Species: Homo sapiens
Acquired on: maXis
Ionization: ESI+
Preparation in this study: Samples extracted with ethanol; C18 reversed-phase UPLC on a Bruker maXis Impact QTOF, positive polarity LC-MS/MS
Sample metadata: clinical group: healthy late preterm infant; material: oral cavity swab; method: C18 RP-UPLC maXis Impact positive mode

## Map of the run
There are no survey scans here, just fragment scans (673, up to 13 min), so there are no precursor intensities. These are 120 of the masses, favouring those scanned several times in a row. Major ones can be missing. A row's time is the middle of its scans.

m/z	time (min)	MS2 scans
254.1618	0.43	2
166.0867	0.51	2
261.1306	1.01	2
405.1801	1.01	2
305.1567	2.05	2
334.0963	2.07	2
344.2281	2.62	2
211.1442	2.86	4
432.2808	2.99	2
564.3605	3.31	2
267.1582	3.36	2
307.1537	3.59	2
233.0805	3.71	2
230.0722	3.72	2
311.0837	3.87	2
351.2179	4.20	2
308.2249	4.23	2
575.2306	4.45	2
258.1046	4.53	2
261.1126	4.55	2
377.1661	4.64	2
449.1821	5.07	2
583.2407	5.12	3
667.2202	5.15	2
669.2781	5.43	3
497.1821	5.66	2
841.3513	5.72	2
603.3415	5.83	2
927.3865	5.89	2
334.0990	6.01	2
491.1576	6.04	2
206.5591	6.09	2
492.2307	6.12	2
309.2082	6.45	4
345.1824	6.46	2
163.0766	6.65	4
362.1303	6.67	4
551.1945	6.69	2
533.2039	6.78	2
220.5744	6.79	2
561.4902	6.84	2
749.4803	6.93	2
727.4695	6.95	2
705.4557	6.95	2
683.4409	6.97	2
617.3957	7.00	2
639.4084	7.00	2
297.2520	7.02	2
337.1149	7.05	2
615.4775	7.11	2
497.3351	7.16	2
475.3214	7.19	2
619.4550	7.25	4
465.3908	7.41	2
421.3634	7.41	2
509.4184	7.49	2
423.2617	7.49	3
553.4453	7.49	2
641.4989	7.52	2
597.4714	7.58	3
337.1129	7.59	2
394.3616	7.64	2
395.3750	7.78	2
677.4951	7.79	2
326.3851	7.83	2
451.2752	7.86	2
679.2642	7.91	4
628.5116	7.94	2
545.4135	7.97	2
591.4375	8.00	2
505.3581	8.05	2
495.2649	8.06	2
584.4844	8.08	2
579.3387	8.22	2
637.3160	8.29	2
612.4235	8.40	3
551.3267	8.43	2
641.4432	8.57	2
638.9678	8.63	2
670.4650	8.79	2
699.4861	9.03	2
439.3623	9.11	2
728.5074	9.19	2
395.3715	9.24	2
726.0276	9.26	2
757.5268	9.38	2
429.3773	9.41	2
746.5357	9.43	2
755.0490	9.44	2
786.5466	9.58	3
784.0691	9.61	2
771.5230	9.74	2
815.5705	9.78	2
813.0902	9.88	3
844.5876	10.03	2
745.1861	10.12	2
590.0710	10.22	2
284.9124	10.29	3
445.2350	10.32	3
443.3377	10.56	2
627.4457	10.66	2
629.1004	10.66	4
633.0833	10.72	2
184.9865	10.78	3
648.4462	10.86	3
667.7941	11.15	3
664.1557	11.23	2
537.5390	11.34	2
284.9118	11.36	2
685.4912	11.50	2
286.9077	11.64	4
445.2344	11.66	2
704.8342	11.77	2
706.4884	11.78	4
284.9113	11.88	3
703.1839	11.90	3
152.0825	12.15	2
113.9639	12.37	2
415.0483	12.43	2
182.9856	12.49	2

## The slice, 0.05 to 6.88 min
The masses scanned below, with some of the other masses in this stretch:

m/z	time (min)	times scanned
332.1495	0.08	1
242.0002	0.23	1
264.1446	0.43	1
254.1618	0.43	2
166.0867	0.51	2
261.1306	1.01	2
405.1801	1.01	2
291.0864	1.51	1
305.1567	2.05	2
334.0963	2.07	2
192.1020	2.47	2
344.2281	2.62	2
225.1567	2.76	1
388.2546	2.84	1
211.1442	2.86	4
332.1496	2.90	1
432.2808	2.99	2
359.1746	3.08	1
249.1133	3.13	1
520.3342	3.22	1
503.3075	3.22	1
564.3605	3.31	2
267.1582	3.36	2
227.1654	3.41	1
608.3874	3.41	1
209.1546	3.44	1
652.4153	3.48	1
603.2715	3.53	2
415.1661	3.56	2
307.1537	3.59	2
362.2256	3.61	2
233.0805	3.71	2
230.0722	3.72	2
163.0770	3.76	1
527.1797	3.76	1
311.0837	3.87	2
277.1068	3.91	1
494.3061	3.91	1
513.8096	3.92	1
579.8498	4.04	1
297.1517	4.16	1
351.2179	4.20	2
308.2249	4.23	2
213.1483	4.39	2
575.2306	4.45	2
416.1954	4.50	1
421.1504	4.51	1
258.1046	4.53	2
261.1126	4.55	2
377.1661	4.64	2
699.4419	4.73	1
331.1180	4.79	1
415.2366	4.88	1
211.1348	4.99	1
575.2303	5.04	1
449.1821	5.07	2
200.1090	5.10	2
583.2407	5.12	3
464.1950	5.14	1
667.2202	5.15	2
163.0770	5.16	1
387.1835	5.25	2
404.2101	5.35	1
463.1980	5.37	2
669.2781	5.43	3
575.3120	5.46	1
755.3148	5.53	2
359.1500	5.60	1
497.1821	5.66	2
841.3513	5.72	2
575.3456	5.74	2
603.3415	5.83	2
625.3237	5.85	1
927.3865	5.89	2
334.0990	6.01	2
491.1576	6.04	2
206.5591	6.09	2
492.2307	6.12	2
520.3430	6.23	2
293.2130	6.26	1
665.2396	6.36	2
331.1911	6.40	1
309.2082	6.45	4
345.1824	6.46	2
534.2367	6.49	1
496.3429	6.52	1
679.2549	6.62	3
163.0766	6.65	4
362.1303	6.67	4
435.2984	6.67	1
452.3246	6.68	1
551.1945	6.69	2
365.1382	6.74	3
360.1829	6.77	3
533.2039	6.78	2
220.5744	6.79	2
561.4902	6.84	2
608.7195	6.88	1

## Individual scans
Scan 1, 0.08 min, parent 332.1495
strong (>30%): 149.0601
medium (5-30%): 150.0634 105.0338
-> Best structure, with high confidence: Diethylene glycol dibenzoate, O=C(OCCOCCOC(=O)c1ccccc1)c1ccccc1 (C18H18O5, [M+NH4]+). Confidence 0.97. Class: Benzene and substituted derivatives.
Annotated peaks: 105.0338 C7H5O+ benzoyl; 149.0601 C9H9O2+ (*CCOC(=O)c1ccccc1)
Chance of each structure for C18H18O5 [M+NH4]+: Diethylene glycol dibenzoate, O=C(OCCOCCOC(=O)c1ccccc1)c1ccccc1: 97%; none of these: 3%

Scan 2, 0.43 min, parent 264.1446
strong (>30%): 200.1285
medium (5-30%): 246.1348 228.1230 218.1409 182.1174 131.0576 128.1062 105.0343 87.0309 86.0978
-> C11H22NO6+; most likely C11H21NO6 as [M+H]+. No structure assigned. Confidence 0.97. Class: Carboxylic acids and derivatives.
Annotated peaks: 86.0978 C5H12N+; 105.0343 C7H5O+; 128.1062 C7H14NO+; 182.1174 C10H16NO2+; 200.1285 C10H18NO3+; 218.1409 C10H20NO4+; 228.1230 C11H18NO4+; 246.1348 C11H20NO5+
Chance of each structure for C11H21NO6 [M+H]+: CC(C)CC(NCC(=O)C(O)C(O)CO)C(=O)O: 19%; CC(C)CC(NCC1(O)OCC(O)C1O)C(=O)O (in silico): 16%; none of these: 65%

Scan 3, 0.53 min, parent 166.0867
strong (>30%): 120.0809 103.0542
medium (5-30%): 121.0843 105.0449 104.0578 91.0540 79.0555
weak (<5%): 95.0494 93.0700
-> [M+H]+ of Phenylalanine (C9H11NO2); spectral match. NC(Cc1ccccc1)C(=O)O.
Annotated peaks: 79.0555 C6H7+ (*c1ccccc1); 91.0540 C7H7+ benzyl/tropylium; 93.0700 C7H9+ (*Cc1ccccc1); 95.0494 C6H7O+; 103.0542 C8H7+; 120.0809 C8H10N+ phenylalanine immonium

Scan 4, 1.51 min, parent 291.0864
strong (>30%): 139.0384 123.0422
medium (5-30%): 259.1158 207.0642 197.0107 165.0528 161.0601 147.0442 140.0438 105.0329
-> Neutral formula C15H14O6 ([M+H]+); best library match epicatechin, SMILES Oc1cc(O)c2c(c1)OC(c1ccc(O)c(O)c1)C(O)C2. The spectrum does not separate it from 3`,4,4`,5,7-Pentahydroxyflavan (Oc1cc(O)c2c(c1)OC(c1ccc(O)c(O)c1)CC2O).
Annotated peaks: 139.0384 C7H7O3+; 147.0442 C9H7O2+; 161.0601 C10H9O2+; 207.0642 C11H11O4+

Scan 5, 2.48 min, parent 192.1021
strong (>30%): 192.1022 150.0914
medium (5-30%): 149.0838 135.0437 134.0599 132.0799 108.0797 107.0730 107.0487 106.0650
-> The ion is C11H14NO2+. Confidence 1.00. Class: Pyridines and derivatives.
Annotated peaks: 106.0650 C7H8N+; 107.0487 C7H7O+; 108.0797 C7H10N+; 132.0799 C9H10N+; 134.0599 C8H8NO+; 135.0437 C8H7O2+; 150.0914 C9H12NO+; 192.1022 precursor

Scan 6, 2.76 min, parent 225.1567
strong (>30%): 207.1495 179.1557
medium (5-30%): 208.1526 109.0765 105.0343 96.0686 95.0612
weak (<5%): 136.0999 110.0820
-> C12H21N2O2+; most likely C12H20N2O2 as [M+H]+. No structure assigned. Confidence 0.99. Class: Fatty Acyls.
Annotated peaks: 95.0612 C5H7N2+; 105.0343 C7H5O+; 109.0765 C6H9N2+; 179.1557 C11H19N2+; 207.1495 C12H19N2O+
Chance of each structure for C12H20N2O2 [M+H]+: 8-(1-methylimidazol-2-yl)octanoic acid, Cn1ccnc1CCCCCCCC(=O)O: 50%; none of these: 50%

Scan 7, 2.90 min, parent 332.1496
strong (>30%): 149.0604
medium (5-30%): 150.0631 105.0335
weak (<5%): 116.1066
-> Best structure, with high confidence: Diethylene glycol dibenzoate, O=C(OCCOCCOC(=O)c1ccccc1)c1ccccc1 (C18H18O5, [M+NH4]+). Confidence 0.97. Class: Benzene and substituted derivatives.
Annotated peaks: 105.0335 C7H5O+ benzoyl; 149.0604 C9H9O2+ (*CCOC(=O)c1ccccc1)
Chance of each structure for C18H18O5 [M+NH4]+: Diethylene glycol dibenzoate, O=C(OCCOCCOC(=O)c1ccccc1)c1ccccc1: 97%; none of these: 3%

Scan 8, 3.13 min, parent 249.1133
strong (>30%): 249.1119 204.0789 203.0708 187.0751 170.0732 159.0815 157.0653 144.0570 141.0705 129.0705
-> The ion is C14H17O4+. Confidence 1.00.
Annotated peaks: 129.0705 C10H9+; 141.0705 C11H9+; 157.0653 C11H9O+; 159.0815 C11H11O+; 187.0751 C12H11O2+; 203.0708 C12H11O3+; 249.1119 precursor

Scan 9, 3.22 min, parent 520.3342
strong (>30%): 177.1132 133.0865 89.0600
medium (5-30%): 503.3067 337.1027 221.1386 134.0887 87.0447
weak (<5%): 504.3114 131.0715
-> undecaethylene glycol, C22H46O12, [M+NH4]+, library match (level 2). SMILES OCCOCCOCCOCCOCCOCCOCCOCCOCCOCCOCCO.
Annotated peaks: 87.0447 C4H7O2+; 89.0600 C4H9O2+ (*CCOCCO); 131.0715 C6H11O3+; 133.0865 C6H13O3+ (*CCOCCOCCO); 177.1132 C8H17O4+ (*CCOCCOCCOCCO); 221.1386 C10H21O5+ (*CCOCCOCCOCCOCCO); 503.3067 C22H47O12+

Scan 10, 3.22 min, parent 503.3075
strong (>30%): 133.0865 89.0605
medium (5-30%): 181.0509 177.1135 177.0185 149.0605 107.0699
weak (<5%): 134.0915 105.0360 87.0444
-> Elutes with scan 9, and the two masses fit one molecule, C22H46O12, as [M+NH4]+ there and [M+H]+ here. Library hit: undecaethylene glycol; C22H46O12; [M+H]+; C(COCCOCCOCCOCCOCCOCCOCCO)OCCOCCOCCO. Class: Organic oxygen compounds > Organooxygen compounds.
Annotated peaks: 87.0444 C4H7O2+; 89.0605 C4H9O2+ (*CCOCCO); 107.0699 C4H11O3+ (*OCCOCCO); 133.0865 C6H13O3+ (*CCOCCOCCO); 177.1135 C8H17O4+ (*CCOCCOCCOCCO)

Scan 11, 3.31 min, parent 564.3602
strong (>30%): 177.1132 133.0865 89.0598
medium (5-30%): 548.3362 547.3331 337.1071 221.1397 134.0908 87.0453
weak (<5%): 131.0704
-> [M+NH4]+ of C24H50O13. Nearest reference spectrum dodecaethylene glycol, OCCOCCOCCOCCOCCOCCOCCOCCOCCOCCOCCOCCO; the fit is partial, so an isomer is as likely.
Annotated peaks: 87.0453 C4H7O2+; 89.0598 C4H9O2+; 131.0704 C6H11O3+; 133.0865 C6H13O3+; 177.1132 C8H17O4+; 221.1397 C10H21O5+; 547.3331 C24H51O13+

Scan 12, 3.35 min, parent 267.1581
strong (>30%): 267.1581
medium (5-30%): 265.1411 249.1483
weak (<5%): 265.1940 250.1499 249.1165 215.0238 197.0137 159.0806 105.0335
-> The ion is C13H24NaO4+. May be an in-source fragment. Confidence 0.98.
Annotated peaks: 249.1483 C13H22NaO3+; 267.1581 precursor

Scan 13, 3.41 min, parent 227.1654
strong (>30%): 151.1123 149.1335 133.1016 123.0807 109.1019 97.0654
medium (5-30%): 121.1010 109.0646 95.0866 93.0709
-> C13H23O3+; most likely C13H22O3 as [M+H]+. No structure assigned. Confidence 0.79.
Annotated peaks: 93.0709 C7H9+; 95.0866 C7H11+; 97.0654 C6H9O+; 109.0646 C7H9O+; 109.1019 C8H13+; 121.1010 C9H13+; 123.0807 C8H11O+; 133.1016 C10H13+; 149.1335 C11H17+; 151.1123 C10H15O+

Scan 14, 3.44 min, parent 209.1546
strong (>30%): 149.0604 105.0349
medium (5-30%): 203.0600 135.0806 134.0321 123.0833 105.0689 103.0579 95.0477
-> Elutes with scan 13, and the two masses fit one molecule, C13H22O3, as [M+H]+ there and [M+H-H2O]+ here. So this ion is probably C13H21O2+.
Annotated peaks: 105.0349 C7H5O+; 105.0689 C8H9+; 135.0806 C9H11O+

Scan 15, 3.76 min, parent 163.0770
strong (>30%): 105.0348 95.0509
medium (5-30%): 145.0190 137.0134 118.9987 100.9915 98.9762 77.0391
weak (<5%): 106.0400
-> The ion is C10H11O2+. Confidence 0.91.
Annotated peaks: 77.0391 C6H5+; 95.0509 C6H7O+; 105.0348 C7H5O+

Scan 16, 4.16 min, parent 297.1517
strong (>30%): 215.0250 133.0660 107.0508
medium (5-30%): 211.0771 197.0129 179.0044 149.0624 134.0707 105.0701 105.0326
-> The ion is C19H21O3+. Confidence 0.95. Class: Diarylheptanoids.
Annotated peaks: 105.0326 C7H5O+; 105.0701 C8H9+; 107.0508 C7H7O+; 133.0660 C9H9O+; 149.0624 C9H9O2+; 211.0771 C14H11O2+

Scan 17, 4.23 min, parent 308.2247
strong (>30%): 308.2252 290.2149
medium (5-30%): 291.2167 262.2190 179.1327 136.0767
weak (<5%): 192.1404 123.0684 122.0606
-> C18H30NO3+; most likely C18H29NO3 as [M+H]+. No structure assigned. Confidence 1.00. Class: Pyridines and derivatives.
Annotated peaks: 122.0606 C7H8NO+; 136.0767 C8H10NO+; 192.1404 C12H18NO+; 262.2190 C17H28NO+; 290.2149 C18H28NO2+; 308.2252 precursor

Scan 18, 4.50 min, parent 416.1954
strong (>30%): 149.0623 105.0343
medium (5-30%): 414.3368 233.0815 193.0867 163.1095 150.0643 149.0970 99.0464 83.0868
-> C19H30NO9+; most likely C19H26O9 as [M+NH4]+. No structure assigned. Confidence 0.90. Class: Benzene and substituted derivatives.
Annotated peaks: 83.0868 C6H11+; 99.0464 C5H7O2+; 105.0343 C7H5O+; 149.0623 C9H9O2+; 149.0970 C10H13O+; 193.0867 C11H13O3+
Chance of each structure for C19H26O9 [M+NH4]+: O=C(CCC(=O)OCCOCCOC(=O)c1ccccc1)OCCOCCO (in silico): 21%; none of these: 79%

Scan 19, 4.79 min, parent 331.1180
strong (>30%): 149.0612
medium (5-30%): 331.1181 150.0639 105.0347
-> C18H19O6+; most likely C18H18O6 as [M+H]+. No structure assigned. Confidence 0.94. Class: Benzene and substituted derivatives.
Annotated peaks: 105.0347 C7H5O+; 149.0612 C9H9O2+; 331.1181 precursor
Chance of each structure for C18H18O6 [M+H]+: O=C(OCCOOCCOC(=O)c1ccccc1)c1ccccc1 (in silico): 11%; O=C(OCCOCCOC(=O)c1ccccc1O)c1ccccc1 (in silico): 4%; none of these: 85%

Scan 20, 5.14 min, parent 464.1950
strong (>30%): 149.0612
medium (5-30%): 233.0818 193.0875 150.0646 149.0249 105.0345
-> C23H30NO9+; most likely C23H26O9 as [M+NH4]+. No structure assigned. Confidence 0.96. Class: Benzene and substituted derivatives.
Annotated peaks: 105.0345 C7H5O+; 149.0249 C8H5O3+; 149.0612 C9H9O2+; 193.0875 C11H13O3+; 233.0818 C13H13O4+
Chance of each structure for C23H26O9 [M+NH4]+: O=C(OCCOCCOC(=O)c1ccccc1C(=O)OCCOCCO)c1ccccc1 (in silico): 23%; none of these: 77%

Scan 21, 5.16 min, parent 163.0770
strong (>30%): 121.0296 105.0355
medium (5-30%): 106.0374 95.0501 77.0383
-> The ion is C10H11O2+. Confidence 1.00.
Annotated peaks: 77.0383 C6H5+; 95.0501 C6H7O+; 105.0355 C7H5O+; 121.0296 C7H5O2+
Chance of each structure: Allyl benzoate, C=CCOC(=O)c1ccccc1 as [M+H]+: 20%; Benzoylacetone, CC(=O)CC(=O)c1ccccc1 as [M+H]+: 11%; 3-hydroxypropyl benzoate, O=C(OCCCO)c1ccccc1 as [M+H-H2O]+: 6%; none of these: 63%

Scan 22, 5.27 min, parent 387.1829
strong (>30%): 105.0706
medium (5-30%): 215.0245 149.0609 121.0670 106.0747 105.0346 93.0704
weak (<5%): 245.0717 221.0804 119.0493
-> C22H27O6+; most likely C22H26O6 as [M+H]+. No structure assigned. Confidence 0.91.
Annotated peaks: 93.0704 C7H9+; 105.0346 C7H5O+; 105.0706 C8H9+; 119.0493 C8H7O+; 121.0670 C8H9O+; 149.0609 C9H9O2+; 221.0804 C12H13O4+
Chance of each structure for C22H26O6 [M+H]+: Cc1ccc(C2OC3COC(c4ccc(C)cc4)OC3C(C(O)CO)O2)cc1: 51%; Cc1ccc(C2OCC(C3OC(c4ccc(C)cc4)OC3C(O)CO)O2)cc1: 5%; Cc1ccc(C2OCC(C(O)C(O)C3COC(c4ccc(C)cc4)O3)O2)cc1: 4%; none of these: 40%

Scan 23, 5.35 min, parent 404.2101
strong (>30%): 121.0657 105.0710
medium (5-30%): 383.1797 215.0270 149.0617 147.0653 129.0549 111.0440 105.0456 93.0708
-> C22H30NO6+; most likely C22H26O6 as [M+NH4]+. No structure assigned. Confidence 0.93.
Annotated peaks: 93.0708 C7H9+; 105.0710 C8H9+; 111.0440 C6H7O2+; 121.0657 C8H9O+; 129.0549 C6H9O3+; 147.0653 C6H11O4+; 149.0617 C9H9O2+
Chance of each structure for C22H26O6 [M+NH4]+: Cc1ccc(C2OC3COC(c4ccc(C)cc4)OC3C(C(O)CO)O2)cc1: 47%; Cc1ccc(C2OCC(C(O)C(O)C3COC(c4ccc(C)cc4)O3)O2)cc1: 9%; Cc1ccccc1C1OC2COC(c3ccccc3C)OC2C(C(O)CO)O1: 4%; Cc1ccc(C2OCC(C3OC(c4ccc(C)cc4)OC3C(O)CO)O2)cc1: 3%; none of these: 37%

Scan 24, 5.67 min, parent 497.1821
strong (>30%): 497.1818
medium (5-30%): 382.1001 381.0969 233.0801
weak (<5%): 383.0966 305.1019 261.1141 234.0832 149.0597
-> C25H30NaO9+; most likely C25H30O9 as [M+Na]+. No structure assigned. Confidence 0.92.
Annotated peaks: 381.0969 C19H18NaO7+; 497.1818 precursor

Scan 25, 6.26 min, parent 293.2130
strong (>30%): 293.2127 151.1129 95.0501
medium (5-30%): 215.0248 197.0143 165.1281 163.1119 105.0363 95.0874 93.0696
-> The ion is C18H29O3+. Confidence 1.00.
Annotated peaks: 93.0696 C7H9+; 95.0501 C6H7O+; 95.0874 C7H11+; 151.1129 C10H15O+; 163.1119 C11H15O+; 165.1281 C11H17O+; 293.2127 precursor

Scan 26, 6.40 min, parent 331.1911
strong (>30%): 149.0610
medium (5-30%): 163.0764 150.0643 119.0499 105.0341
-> Tentatively 2-(2-heptoxyethoxy)ethyl benzoate, CCCCCCCOCCOCCOC(=O)c1ccccc1 (C18H28O4, [M+Na]+). Confidence 0.58.
Annotated peaks: 105.0341 C7H5O+; 119.0499 C8H7O+; 149.0610 C9H9O2+; 163.0764 C10H11O2+
Chance of each structure for C18H28O4 [M+Na]+: 2-(2-heptoxyethoxy)ethyl benzoate, CCCCCCCOCCOCCOC(=O)c1ccccc1: 58%; none of these: 42%

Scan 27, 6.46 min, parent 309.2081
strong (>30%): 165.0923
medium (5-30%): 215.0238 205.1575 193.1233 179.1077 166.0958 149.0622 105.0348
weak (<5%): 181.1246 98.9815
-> Elutes with scan 26, and together they fit one molecule, C18H28O4, as [M+Na]+ there and [M+H]+ here. So this ion is probably C18H29O4+.
Annotated peaks: 105.0348 C7H5O+; 149.0622 C9H9O2+; 165.0923 C10H13O2+; 179.1077 C11H15O2+; 181.1246 C11H17O2+; 193.1233 C12H17O2+; 205.1575 C14H21O+

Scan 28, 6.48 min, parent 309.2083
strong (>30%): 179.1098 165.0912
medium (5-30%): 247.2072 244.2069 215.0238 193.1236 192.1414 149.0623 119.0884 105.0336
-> Appears at about the same time as scan 26, and together they fit one molecule, C18H28O4, as [M+Na]+ there and [M+H]+ here. So this ion is probably C18H29O4+.
Annotated peaks: 105.0336 C7H5O+; 149.0623 C9H9O2+; 165.0912 C10H13O2+; 179.1098 C11H15O2+; 193.1236 C12H17O2+; 247.2072 C17H27O+

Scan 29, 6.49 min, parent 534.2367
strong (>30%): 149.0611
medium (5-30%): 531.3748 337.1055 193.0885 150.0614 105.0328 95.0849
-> C27H36NO10+; most likely C27H32O10 as [M+NH4]+. No structure assigned. Confidence 0.92. Class: Benzene and substituted derivatives.
Annotated peaks: 95.0849 C7H11+; 105.0328 C7H5O+; 149.0611 C9H9O2+; 193.0885 C11H13O3+
Chance of each structure for C27H32O10 [M+NH4]+: O=C(CCCC(=O)OCCOCCOC(=O)c1ccccc1)OCCOCCOC(=O)c1ccccc1 (in silico): 20%; none of these: 80%

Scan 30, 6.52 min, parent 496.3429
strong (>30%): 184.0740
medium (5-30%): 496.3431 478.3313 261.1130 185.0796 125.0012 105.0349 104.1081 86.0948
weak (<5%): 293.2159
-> lysophosphatidylcholine; LPC 16:0; C24H50NO7P; [M+H]+.
Annotated peaks: 104.1081 C5H14NO+; 105.0349 C7H5O+; 125.0012 C2H6O4P+; 184.0740 C5H15NO4P+; 478.3313 C24H49NO6P+; 496.3431 precursor

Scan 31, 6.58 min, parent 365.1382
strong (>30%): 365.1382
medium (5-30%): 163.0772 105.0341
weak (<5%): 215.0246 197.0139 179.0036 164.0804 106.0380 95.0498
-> Tentatively Di(propylene glycol) dibenzoate, CC(COCC(C)OC(=O)c1ccccc1)OC(=O)c1ccccc1 (C20H22O5, [M+Na]+). Confidence 0.55.
Annotated peaks: 95.0498 C6H7O+; 105.0341 C7H5O+; 163.0772 C10H11O2+; 365.1382 precursor
Chance of each structure for C20H22O5 [M+Na]+: Di(propylene glycol) dibenzoate, CC(COCC(C)OC(=O)c1ccccc1)OC(=O)c1ccccc1: 55%; 2-(2-benzoyloxypropoxy)propyl benzoate, CC(COC(=O)c1ccccc1)OCC(C)OC(=O)c1ccccc1: 16%; 2-(1-benzoyloxypropan-2-yloxy)propyl benzoate, CC(COC(=O)c1ccccc1)OC(C)COC(=O)c1ccccc1: 7%; none of these: 22%

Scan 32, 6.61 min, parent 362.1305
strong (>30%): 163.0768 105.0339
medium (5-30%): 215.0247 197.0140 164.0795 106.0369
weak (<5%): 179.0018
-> No confident match or formula.

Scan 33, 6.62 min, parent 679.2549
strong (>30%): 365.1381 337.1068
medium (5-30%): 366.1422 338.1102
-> Ranked ion formulas (unconfirmed): C40H39O10+, score 0.13.

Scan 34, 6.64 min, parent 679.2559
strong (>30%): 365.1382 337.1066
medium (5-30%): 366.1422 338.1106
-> Ranked ion formulas (unconfirmed): C31H44NaO15+, score 0.09.

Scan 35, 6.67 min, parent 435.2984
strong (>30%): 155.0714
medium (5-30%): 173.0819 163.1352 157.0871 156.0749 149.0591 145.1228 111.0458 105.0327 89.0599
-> Best ion formula, uncertain: C22H43O8+. This ion alone may not settle the call. Confidence 0.89.
Annotated peaks: 89.0599 C4H9O2+; 105.0327 C7H5O+; 111.0458 C6H7O2+; 145.1228 C8H17O2+; 149.0591 C9H9O2+; 155.0714 C8H11O3+; 157.0871 C8H13O3+; 163.1352 C8H19O3+; 173.0819 C8H13O4+

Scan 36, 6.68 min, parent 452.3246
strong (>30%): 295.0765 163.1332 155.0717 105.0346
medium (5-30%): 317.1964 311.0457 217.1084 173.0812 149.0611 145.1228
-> Tentatively Bis[2-(2-butoxyethoxy)ethyl] hexandioate, CCCCOCCOCCOC(=O)CCCCC(=O)OCCOCCOCCCC (C22H42O8, [M+NH4]+). Confidence 0.64.
Annotated peaks: 105.0346 C7H5O+; 145.1228 C8H17O2+; 149.0611 C9H9O2+; 155.0717 C8H11O3+; 163.1332 C8H19O3+; 173.0812 C8H13O4+; 217.1084 C10H17O5+
Chance of each structure for C22H42O8 [M+NH4]+: Bis[2-(2-butoxyethoxy)ethyl] hexandioate, CCCCOCCOCCOC(=O)CCCCC(=O)OCCOCCOCCCC: 64%; bis[2-[2-(2-methylpropoxy)ethoxy]ethyl] hexanedioate, CC(C)COCCOCCOC(=O)CCCCC(=O)OCCOCCOCC(C)C: 5%; none of these: 31%

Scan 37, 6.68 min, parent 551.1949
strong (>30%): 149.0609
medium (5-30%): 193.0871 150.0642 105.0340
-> The ion is C30H31O10+. Confidence 0.99.
Annotated peaks: 105.0340 C7H5O+; 149.0609 C9H9O2+; 193.0871 C11H13O3+

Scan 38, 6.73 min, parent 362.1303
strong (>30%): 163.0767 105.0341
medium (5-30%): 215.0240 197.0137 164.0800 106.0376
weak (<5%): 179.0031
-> Unassigned.

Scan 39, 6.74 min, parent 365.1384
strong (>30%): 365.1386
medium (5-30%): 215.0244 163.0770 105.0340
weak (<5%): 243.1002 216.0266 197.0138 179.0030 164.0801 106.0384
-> Tentatively Di(propylene glycol) dibenzoate, CC(COCC(C)OC(=O)c1ccccc1)OC(=O)c1ccccc1 (C20H22O5, [M+Na]+). Confidence 0.55.
Annotated peaks: 105.0340 C7H5O+; 163.0770 C10H11O2+; 365.1386 precursor
Chance of each structure for C20H22O5 [M+Na]+: Di(propylene glycol) dibenzoate, CC(COCC(C)OC(=O)c1ccccc1)OC(=O)c1ccccc1: 55%; 2-(2-benzoyloxypropoxy)propyl benzoate, CC(COC(=O)c1ccccc1)OCC(C)OC(=O)c1ccccc1: 16%; 2-(1-benzoyloxypropan-2-yloxy)propyl benzoate, CC(COC(=O)c1ccccc1)OC(C)COC(=O)c1ccccc1: 7%; none of these: 22%

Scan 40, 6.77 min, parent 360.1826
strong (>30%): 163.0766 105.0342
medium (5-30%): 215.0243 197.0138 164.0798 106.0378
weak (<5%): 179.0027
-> Tentatively Di(propylene glycol) dibenzoate, CC(COCC(C)OC(=O)c1ccccc1)OC(=O)c1ccccc1 (C20H22O5, [M+NH4]+). Confidence 0.62. Class: Benzene and substituted derivatives.
Annotated peaks: 105.0342 C7H5O+; 163.0766 C10H11O2+
Chance of each structure for C20H22O5 [M+NH4]+: Di(propylene glycol) dibenzoate, CC(COCC(C)OC(=O)c1ccccc1)OC(=O)c1ccccc1: 62%; 2-(2-benzoyloxypropoxy)propyl benzoate, CC(COC(=O)c1ccccc1)OCC(C)OC(=O)c1ccccc1: 14%; 2-(1-benzoyloxypropan-2-yloxy)propyl benzoate, CC(COC(=O)c1ccccc1)OC(C)COC(=O)c1ccccc1: 6%; 3-(3-benzoyloxypropoxy)propyl benzoate, O=C(OCCCOCCCOC(=O)c1ccccc1)c1ccccc1: 4%; none of these: 14%

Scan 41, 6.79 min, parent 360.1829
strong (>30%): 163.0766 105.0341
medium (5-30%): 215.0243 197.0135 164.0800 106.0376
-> Tentatively Di(propylene glycol) dibenzoate, CC(COCC(C)OC(=O)c1ccccc1)OC(=O)c1ccccc1 (C20H22O5, [M+NH4]+). Confidence 0.62. Class: Benzene and substituted derivatives.
Annotated peaks: 105.0341 C7H5O+; 163.0766 C10H11O2+
Chance of each structure for C20H22O5 [M+NH4]+: Di(propylene glycol) dibenzoate, CC(COCC(C)OC(=O)c1ccccc1)OC(=O)c1ccccc1: 62%; 2-(2-benzoyloxypropoxy)propyl benzoate, CC(COC(=O)c1ccccc1)OCC(C)OC(=O)c1ccccc1: 14%; 2-(1-benzoyloxypropan-2-yloxy)propyl benzoate, CC(COC(=O)c1ccccc1)OC(C)COC(=O)c1ccccc1: 6%; 3-(3-benzoyloxypropoxy)propyl benzoate, O=C(OCCCOCCCOC(=O)c1ccccc1)c1ccccc1: 4%; none of these: 14%

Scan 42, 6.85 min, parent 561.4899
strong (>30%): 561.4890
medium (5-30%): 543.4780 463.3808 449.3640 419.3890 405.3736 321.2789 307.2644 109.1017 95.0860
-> The ion is C36H65O4+. Confidence 1.00. Class: Fatty Acyls.
Annotated peaks: 95.0860 C7H11+; 109.1017 C8H13+; 307.2644 C20H35O2+; 321.2789 C21H37O2+; 405.3736 C27H49O2+; 419.3890 C28H51O2+; 449.3640 C28H49O4+; 463.3808 C29H51O4+; 543.4780 C36H63O3+; 561.4890 precursor

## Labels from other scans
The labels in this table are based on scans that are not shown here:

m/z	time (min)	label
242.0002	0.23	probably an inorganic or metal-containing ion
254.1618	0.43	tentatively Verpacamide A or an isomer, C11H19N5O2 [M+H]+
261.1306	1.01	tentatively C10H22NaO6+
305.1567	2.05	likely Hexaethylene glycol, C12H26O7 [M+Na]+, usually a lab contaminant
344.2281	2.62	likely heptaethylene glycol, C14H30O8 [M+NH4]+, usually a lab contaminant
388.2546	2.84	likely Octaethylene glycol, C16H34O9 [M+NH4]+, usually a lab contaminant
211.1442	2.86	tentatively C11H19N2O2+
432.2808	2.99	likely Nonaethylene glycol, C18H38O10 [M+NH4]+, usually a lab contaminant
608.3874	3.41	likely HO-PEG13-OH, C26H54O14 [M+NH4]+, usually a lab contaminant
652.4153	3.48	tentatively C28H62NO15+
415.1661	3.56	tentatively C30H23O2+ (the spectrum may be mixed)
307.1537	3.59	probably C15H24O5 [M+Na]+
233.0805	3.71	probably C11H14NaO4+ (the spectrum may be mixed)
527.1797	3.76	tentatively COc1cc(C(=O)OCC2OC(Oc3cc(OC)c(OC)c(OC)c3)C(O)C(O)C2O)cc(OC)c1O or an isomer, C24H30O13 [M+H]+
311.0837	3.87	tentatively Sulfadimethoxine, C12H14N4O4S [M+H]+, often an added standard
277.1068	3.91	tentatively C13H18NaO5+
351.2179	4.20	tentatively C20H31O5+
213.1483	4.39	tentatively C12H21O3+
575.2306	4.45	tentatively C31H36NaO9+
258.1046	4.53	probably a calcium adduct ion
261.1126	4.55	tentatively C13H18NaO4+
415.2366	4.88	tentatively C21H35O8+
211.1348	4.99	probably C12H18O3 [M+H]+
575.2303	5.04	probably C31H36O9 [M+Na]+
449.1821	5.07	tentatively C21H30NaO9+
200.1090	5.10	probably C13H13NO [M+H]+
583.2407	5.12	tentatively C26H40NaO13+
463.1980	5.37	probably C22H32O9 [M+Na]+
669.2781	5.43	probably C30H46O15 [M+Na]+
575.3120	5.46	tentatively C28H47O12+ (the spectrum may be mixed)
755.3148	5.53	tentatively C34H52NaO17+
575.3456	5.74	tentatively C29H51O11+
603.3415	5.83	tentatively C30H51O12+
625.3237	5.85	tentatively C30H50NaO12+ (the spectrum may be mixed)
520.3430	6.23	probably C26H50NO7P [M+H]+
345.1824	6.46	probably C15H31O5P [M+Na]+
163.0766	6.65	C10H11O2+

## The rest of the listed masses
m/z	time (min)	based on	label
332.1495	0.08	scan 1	Diethylene glycol dibenzoate, C18H18O5 [M+NH4]+, usually a lab contaminant
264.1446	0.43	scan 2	probably C11H21NO6 [M+H]+
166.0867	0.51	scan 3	putatively Phenylalanine, C9H11NO2 [M+H]+
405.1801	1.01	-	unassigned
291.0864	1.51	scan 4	putatively epicatechin or an isomer, C15H14O6 [M+H]+
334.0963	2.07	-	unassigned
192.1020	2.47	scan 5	C11H14NO2+
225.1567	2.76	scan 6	probably C12H20N2O2 [M+H]+
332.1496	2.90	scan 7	Diethylene glycol dibenzoate, C18H18O5 [M+NH4]+, usually a lab contaminant
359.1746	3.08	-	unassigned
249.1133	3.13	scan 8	C14H17O4+
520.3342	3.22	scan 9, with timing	probably [M+NH4]+ of the molecule that gives 503.3075 (putatively undecaethylene glycol), usually a lab contaminant
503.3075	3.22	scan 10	putatively undecaethylene glycol, C22H46O12 [M+H]+, usually a lab contaminant
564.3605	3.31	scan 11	tentatively dodecaethylene glycol or an isomer, C24H50O13 [M+NH4]+, usually a lab contaminant
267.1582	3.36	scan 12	C13H24NaO4+
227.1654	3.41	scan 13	probably C13H22O3 [M+H]+
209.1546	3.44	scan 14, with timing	probably [M+H-H2O]+ of the molecule that gives 227.1654 (C13H22O3)
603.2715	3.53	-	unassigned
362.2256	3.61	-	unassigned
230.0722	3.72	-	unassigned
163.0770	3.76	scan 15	C10H11O2+
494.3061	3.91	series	probably an ethoxylated polymer, one of a series with steps of C2H4O
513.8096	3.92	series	probably an ethoxylated polymer, one of a series with steps of C2H4O
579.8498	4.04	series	probably an ethoxylated polymer, one of a series with steps of C2H4O
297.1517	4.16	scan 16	C19H21O3+
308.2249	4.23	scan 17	probably C18H29NO3 [M+H]+
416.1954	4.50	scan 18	probably C19H26O9 [M+NH4]+
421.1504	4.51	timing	probably [M+Na]+ of the molecule that gives 416.1954 (C19H26O9)
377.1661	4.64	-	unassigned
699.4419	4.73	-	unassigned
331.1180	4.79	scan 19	probably C18H18O6 [M+H]+
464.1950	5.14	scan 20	probably C23H26O9 [M+NH4]+
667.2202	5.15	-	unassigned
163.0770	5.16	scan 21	C10H11O2+
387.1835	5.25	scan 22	probably C22H26O6 [M+H]+
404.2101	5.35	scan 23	probably C22H26O6 [M+NH4]+
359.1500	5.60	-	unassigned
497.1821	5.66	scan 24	probably C25H30O9 [M+Na]+
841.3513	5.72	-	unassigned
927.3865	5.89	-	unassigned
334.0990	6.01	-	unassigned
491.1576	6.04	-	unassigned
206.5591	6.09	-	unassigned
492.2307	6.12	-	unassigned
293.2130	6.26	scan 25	C18H29O3+
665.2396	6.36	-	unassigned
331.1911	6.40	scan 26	tentatively 2-(2-heptoxyethoxy)ethyl benzoate, C18H28O4 [M+Na]+, usually a lab contaminant
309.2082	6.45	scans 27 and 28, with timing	probably [M+H]+ of the molecule that gives 331.1911 (tentatively 2-(2-heptoxyethoxy)ethyl benzoate), usually a lab contaminant
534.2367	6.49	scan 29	probably C27H32O10 [M+NH4]+
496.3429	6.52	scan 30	LPC 16:0, C24H50NO7P [M+H]+
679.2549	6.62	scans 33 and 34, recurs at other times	unassigned (perhaps background, or a peak's tail)
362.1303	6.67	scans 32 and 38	unassigned
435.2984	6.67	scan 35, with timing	probably [M+H]+ of the molecule that gives 452.3246 (tentatively Bis[2-(2-butoxyethoxy)ethyl] hexandioate), usually a lab contaminant
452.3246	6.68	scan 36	tentatively Bis[2-(2-butoxyethoxy)ethyl] hexandioate, C22H42O8 [M+NH4]+, usually a lab contaminant
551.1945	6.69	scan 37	C30H31O10+
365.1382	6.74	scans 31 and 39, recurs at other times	tentatively Di(propylene glycol) dibenzoate, C20H22O5 [M+Na]+, usually a lab contaminant (perhaps background, or a peak's tail)
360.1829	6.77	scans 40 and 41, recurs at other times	tentatively Di(propylene glycol) dibenzoate, C20H22O5 [M+NH4]+, usually a lab contaminant (perhaps background, or a peak's tail)
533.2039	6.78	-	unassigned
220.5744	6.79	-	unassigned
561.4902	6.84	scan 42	C36H65O4+
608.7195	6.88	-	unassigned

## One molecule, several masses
- At 3.22 min, 2 masses probably come from one molecule, putatively undecaethylene glycol (C22H46O12), usually a lab contaminant: 503.3075 [M+H]+ and 520.3342 [M+NH4]+.
- At 3.41 min, 2 masses probably come from one molecule, C13H22O3: 227.1654 [M+H]+ and 209.1546 [M+H-H2O]+.
- At 4.50 min, 2 masses probably come from one molecule, C19H26O9: 416.1954 [M+NH4]+ and 421.1504 [M+Na]+.
- At 6.40 min, 2 masses probably come from one molecule, tentatively 2-(2-heptoxyethoxy)ethyl benzoate (C18H28O4), usually a lab contaminant: 331.1911 [M+Na]+ and 309.2082 [M+H]+.
- At 6.68 min, 2 masses probably come from one molecule, tentatively Bis[2-(2-butoxyethoxy)ethyl] hexandioate (C22H42O8), usually a lab contaminant: 452.3246 [M+NH4]+ and 435.2984 [M+H]+.